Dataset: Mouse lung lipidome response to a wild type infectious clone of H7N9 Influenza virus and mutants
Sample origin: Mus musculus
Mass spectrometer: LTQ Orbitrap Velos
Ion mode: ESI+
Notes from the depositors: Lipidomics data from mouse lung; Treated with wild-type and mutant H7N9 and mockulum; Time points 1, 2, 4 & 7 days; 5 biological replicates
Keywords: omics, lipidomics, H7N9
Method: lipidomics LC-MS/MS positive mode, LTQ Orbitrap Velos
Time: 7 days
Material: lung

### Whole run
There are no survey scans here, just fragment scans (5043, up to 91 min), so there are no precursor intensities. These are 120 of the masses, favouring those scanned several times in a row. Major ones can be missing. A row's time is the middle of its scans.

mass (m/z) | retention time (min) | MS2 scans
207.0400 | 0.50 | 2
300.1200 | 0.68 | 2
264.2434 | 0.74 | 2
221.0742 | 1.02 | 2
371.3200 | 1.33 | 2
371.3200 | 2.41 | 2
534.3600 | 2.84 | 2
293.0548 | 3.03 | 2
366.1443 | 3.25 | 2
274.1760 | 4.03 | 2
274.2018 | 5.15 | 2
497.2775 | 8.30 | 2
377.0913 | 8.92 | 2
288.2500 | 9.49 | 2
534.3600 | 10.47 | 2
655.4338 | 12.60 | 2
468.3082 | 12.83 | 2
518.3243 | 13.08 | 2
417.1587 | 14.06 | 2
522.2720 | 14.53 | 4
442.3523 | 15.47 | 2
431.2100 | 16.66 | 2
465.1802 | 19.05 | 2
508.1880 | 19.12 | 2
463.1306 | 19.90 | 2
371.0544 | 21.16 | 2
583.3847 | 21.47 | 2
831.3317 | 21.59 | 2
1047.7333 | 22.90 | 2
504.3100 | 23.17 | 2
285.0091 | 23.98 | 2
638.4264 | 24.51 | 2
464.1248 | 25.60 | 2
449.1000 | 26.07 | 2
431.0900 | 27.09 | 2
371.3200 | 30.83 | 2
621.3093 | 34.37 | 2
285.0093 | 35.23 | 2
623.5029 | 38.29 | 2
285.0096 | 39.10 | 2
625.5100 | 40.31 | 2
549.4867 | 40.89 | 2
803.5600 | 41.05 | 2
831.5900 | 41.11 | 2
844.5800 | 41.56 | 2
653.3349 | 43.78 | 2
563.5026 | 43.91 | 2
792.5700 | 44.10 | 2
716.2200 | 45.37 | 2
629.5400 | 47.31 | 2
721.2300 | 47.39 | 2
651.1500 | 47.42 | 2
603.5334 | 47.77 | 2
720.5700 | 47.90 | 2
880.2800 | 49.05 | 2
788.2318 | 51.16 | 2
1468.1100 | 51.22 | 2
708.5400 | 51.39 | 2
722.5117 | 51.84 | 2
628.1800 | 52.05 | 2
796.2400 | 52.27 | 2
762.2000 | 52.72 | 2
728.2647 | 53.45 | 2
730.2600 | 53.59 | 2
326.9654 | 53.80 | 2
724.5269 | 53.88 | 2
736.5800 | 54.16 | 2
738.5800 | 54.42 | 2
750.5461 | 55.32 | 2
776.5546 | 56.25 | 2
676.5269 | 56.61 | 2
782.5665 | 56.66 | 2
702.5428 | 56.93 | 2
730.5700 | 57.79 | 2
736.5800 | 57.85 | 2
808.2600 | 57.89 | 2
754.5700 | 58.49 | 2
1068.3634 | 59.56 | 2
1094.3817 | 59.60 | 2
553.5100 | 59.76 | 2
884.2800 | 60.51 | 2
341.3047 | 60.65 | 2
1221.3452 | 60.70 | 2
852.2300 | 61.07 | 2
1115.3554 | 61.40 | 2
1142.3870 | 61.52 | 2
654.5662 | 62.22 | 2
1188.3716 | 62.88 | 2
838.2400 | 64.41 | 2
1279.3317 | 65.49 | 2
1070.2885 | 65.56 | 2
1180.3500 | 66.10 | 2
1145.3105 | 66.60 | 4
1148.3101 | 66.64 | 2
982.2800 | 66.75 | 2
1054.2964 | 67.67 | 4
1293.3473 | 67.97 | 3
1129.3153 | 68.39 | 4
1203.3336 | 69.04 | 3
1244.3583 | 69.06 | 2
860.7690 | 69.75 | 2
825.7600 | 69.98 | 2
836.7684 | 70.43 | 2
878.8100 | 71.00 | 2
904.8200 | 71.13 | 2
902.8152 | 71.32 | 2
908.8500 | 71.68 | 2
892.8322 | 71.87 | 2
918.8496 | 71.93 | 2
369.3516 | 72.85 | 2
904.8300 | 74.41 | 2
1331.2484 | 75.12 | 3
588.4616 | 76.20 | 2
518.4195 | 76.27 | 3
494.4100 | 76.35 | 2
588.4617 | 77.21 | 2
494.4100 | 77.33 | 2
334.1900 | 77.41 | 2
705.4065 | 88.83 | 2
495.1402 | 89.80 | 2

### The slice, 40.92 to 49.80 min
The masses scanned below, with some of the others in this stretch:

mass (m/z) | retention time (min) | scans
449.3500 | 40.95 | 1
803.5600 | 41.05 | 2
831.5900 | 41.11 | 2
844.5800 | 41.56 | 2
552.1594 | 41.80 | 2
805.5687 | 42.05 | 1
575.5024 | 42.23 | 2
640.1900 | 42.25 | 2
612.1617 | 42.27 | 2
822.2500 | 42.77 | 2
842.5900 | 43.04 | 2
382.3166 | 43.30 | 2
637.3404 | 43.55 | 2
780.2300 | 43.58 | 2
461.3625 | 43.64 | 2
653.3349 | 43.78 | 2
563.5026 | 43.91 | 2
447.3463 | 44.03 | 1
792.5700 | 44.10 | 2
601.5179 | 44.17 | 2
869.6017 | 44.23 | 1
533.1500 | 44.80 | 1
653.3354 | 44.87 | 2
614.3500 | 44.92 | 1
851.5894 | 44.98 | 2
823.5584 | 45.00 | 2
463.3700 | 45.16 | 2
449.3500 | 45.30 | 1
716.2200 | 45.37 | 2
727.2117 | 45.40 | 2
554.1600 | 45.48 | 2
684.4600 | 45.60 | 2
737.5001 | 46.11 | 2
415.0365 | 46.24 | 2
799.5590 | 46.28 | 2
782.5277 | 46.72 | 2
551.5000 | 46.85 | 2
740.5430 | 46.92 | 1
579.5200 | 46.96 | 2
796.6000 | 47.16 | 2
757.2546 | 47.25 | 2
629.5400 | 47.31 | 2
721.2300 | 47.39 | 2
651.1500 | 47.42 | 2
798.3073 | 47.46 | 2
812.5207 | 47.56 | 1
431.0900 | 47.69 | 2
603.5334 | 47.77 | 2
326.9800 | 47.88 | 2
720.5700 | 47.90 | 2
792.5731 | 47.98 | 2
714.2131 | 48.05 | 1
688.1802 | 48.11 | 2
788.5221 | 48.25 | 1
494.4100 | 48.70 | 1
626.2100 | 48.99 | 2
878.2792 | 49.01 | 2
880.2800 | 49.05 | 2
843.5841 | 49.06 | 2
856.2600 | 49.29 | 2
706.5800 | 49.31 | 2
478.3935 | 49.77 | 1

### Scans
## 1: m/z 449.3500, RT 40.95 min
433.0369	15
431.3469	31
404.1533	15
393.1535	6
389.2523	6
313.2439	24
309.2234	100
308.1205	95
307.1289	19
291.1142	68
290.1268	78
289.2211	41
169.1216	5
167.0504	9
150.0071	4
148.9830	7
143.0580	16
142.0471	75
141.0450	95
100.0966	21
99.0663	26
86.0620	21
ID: By mass alone: 141.0450 C9H5N2+, 99.0663 C3H7N4+. No formula scored well. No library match.

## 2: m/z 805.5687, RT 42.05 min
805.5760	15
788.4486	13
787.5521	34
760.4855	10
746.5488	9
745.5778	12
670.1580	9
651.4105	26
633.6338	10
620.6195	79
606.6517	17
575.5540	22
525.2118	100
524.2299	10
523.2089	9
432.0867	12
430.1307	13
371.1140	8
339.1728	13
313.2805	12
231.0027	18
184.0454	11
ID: Tentative composition C42H82N2O10P+. A better scan would help confirm this.

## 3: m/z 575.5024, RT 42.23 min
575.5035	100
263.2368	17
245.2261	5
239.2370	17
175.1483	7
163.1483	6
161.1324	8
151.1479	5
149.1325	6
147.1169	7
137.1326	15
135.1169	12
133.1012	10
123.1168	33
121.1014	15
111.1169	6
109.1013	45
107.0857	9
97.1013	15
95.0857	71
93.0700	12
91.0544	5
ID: Ion formula C37H67O4+; adduct and structure open. Estimated probability 0.99. Class: Glycerolipids.

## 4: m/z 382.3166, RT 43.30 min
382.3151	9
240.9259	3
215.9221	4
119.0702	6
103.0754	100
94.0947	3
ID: By mass alone: 119.0702 C5H11O3+, 103.0754 C5H11O2+. No formula scored well. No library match.

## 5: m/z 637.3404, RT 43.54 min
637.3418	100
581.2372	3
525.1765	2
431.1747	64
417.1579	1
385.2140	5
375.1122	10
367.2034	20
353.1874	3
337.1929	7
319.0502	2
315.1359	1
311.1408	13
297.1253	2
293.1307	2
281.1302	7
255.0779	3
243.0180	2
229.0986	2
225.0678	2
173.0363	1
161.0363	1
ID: Candidate ion formulas, none certain: C34H55O7P2+, score 0.34. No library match.

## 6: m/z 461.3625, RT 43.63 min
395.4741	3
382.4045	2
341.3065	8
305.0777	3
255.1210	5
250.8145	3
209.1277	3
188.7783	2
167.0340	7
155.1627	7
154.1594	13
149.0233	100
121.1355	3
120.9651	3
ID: Candidate ion formulas, none certain: C29H49O4+, score 0.58. If C29H49O4+: assigned product ions: 341.3065 C21H41O3+, 167.0340 C8H7O4+, 149.0233 C8H5O3+. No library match.

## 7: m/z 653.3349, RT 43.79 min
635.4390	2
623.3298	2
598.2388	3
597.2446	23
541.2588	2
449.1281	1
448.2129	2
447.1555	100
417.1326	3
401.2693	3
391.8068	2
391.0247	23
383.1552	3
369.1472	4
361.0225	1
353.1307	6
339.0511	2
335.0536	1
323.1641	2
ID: Formula C36H41FN8O3 ([M+H]+), rings plus double bonds: 20. No structure assigned.

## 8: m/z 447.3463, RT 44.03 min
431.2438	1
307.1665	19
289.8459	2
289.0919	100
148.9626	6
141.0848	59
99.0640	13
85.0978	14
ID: Tentative composition C28H47O4+. This ion alone may not settle the call. Some main peaks are unassigned, so the spectrum may be mixed.

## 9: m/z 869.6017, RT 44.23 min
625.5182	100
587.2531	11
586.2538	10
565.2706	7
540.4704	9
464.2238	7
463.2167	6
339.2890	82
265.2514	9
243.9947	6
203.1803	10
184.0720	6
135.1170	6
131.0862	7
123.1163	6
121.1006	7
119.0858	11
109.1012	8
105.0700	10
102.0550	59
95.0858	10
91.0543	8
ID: By mass alone: 119.0858 C9H11+, 105.0700 C8H9+, 102.0550 C4H8NO2+, 95.0858 C7H11+, 91.0543 C7H7+. No formula scored well. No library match.

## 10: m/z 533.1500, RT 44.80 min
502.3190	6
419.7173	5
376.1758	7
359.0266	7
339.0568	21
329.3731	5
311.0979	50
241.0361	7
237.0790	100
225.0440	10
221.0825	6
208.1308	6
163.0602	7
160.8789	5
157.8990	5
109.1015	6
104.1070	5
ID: By mass alone: 109.1015 C8H13+, 104.1070 C5H14NO+. No formula scored well. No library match.

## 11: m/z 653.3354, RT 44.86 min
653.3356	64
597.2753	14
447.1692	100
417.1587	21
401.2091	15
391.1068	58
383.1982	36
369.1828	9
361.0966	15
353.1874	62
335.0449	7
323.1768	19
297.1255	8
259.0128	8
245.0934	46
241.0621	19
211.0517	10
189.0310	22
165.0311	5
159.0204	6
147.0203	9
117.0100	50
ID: Precursor loses C4H8 to 597.2753. Tentative composition C34H55O8P2+. Estimated probability 0.57.

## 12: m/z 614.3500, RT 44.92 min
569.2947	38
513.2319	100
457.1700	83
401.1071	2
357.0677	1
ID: Precursor loses C2H7N to 569.2947. Candidate ion formulas, none certain: C31H52NO11+, score 0.13. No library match.

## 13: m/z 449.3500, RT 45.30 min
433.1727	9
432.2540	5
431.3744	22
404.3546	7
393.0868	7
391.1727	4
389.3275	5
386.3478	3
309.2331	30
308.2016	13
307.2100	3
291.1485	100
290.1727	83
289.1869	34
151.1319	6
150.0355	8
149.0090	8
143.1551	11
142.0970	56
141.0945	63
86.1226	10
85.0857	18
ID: By mass alone: 143.1551 C8H19N2+, 142.0970 C6H12N3O+. No formula scored well. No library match.

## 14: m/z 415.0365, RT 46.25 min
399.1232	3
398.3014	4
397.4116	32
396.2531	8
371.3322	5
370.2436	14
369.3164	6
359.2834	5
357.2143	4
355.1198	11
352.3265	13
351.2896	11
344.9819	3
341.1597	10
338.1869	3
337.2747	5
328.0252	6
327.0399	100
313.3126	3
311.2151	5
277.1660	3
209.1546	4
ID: Reads as inorganic or metal-containing ion. A better scan would help confirm this. Estimated probability 0.78.

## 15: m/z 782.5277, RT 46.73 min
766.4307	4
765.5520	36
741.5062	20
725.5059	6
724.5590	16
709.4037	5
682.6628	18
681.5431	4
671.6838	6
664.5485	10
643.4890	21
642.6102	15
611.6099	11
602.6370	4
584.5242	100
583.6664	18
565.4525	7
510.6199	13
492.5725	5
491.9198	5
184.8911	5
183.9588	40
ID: Tentative composition C43H77NO9P+. A better scan would help confirm this. Some main peaks are unassigned, so the spectrum may be mixed.

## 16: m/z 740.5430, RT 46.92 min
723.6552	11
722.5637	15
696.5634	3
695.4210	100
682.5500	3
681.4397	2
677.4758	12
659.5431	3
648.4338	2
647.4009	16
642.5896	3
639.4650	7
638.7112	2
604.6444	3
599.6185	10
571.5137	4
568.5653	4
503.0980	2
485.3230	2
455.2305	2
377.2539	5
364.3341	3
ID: Assigned ions: 677.4758 C36H70O9P+, 377.2539 C19H37O7+. Tentative composition C38H79NO10P+. Some main peaks are unassigned, so the spectrum may be mixed.

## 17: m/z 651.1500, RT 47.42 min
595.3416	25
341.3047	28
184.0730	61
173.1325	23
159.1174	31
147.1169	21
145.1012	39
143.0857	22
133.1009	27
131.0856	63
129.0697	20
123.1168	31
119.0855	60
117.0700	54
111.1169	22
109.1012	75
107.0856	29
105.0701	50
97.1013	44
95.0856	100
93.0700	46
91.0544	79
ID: By mass alone: 131.0856 C10H11+, 119.0855 C9H11+, 109.1012 C8H13+, 95.0856 C7H11+, 91.0544 C7H7+. Commonly read as 91.0544 (benzyl or tropylium), though other structures fit. Candidate ion formulas, none certain: C36H27O12+, score 0.44. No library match.

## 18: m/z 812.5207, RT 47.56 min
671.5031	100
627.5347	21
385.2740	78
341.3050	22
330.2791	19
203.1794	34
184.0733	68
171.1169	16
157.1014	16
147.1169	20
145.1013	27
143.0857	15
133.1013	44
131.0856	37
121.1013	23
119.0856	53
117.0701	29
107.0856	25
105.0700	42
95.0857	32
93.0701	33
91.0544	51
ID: Ion formula C47H75NO8P+; adduct and structure open. Estimated probability 1.00. Class: Glycerophospholipids.

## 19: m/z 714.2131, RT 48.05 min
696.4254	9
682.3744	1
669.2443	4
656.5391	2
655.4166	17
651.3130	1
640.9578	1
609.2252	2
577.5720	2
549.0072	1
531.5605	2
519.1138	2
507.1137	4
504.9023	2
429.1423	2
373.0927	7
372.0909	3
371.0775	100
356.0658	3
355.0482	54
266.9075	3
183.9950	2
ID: Candidate ion formulas, none certain: C33H36N3O15+, score 0.10. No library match.

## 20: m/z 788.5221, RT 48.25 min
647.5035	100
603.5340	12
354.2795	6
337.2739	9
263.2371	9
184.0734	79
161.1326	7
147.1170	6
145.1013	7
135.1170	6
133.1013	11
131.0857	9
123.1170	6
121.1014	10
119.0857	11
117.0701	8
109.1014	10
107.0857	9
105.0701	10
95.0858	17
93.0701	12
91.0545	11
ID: Ion formula C45H75NO8P+; adduct and structure open. Estimated probability 1.00. Class: Glycerophospholipids.

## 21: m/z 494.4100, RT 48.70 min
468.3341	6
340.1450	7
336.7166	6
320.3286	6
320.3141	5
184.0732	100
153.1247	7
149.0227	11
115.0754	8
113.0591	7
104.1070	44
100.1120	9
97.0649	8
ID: By mass alone: 115.0754 C6H11O2+, 104.1070 C5H14NO+, 100.1120 C6H14N+, 97.0649 C6H9O+. Commonly read as 104.1070 (choline), though other structures fit. No formula scored well. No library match.

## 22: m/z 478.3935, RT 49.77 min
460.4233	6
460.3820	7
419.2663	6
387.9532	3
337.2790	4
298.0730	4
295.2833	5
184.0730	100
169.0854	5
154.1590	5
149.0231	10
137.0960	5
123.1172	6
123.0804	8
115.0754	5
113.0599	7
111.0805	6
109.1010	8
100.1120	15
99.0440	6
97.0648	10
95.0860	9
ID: By mass alone: 123.0804 C8H11O+, 109.1010 C8H13+, 100.1120 C6H14N+, 97.0648 C6H9O+, 95.0860 C7H11+. No formula scored well. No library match.

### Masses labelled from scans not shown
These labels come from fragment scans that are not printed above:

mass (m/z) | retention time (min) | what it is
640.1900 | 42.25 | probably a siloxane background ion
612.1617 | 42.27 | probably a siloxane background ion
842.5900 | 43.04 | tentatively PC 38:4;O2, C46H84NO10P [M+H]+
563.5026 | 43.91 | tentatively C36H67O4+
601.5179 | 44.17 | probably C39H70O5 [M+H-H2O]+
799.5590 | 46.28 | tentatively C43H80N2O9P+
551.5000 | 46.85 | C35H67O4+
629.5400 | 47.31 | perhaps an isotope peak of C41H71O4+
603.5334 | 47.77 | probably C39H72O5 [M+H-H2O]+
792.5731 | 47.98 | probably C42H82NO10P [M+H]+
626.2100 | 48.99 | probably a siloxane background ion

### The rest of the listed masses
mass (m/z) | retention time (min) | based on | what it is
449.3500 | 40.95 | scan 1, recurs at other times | unknown (perhaps background, or a peak's tail)
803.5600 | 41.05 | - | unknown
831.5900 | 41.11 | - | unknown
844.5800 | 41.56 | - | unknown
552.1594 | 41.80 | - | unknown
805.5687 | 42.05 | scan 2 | tentatively C42H82N2O10P+
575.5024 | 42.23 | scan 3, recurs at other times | C37H67O4+ (perhaps background, or a peak's tail)
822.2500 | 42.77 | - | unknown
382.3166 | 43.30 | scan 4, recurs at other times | unknown (perhaps background, or a peak's tail)
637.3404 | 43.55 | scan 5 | unknown
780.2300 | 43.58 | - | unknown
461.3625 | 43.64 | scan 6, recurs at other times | unknown (perhaps background, or a peak's tail)
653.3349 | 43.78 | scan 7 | probably C36H41FN8O3 [M+H]+
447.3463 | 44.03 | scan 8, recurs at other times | tentatively C28H47O4+ (the spectrum may be mixed) (perhaps background, or a peak's tail)
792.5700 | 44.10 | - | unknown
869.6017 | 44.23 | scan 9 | unknown
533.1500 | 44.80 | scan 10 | unknown
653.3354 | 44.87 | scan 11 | tentatively C34H55O8P2+
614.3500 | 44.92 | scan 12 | unknown
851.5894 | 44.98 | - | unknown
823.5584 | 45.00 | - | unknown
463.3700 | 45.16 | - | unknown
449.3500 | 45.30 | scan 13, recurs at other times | unknown (perhaps background, or a peak's tail)
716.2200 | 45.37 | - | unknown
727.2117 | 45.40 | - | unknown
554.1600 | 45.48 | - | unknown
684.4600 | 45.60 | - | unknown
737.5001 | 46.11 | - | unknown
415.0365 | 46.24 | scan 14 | probably an inorganic or metal-containing ion
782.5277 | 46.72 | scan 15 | tentatively C43H77NO9P+ (the spectrum may be mixed)
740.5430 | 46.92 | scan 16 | tentatively C38H79NO10P+ (the spectrum may be mixed)
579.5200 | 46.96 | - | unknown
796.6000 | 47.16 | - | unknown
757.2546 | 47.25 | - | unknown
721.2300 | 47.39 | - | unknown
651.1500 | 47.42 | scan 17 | unknown
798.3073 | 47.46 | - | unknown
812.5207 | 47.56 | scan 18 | C47H75NO8P+
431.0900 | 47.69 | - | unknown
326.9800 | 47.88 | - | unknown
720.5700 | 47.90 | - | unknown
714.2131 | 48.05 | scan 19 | unknown
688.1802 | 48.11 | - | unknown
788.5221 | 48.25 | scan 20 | C45H75NO8P+
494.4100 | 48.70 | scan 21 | unknown
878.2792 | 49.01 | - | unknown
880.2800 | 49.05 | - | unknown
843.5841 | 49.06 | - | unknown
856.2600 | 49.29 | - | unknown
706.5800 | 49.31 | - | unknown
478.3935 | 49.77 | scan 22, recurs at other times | unknown (perhaps background, or a peak's tail)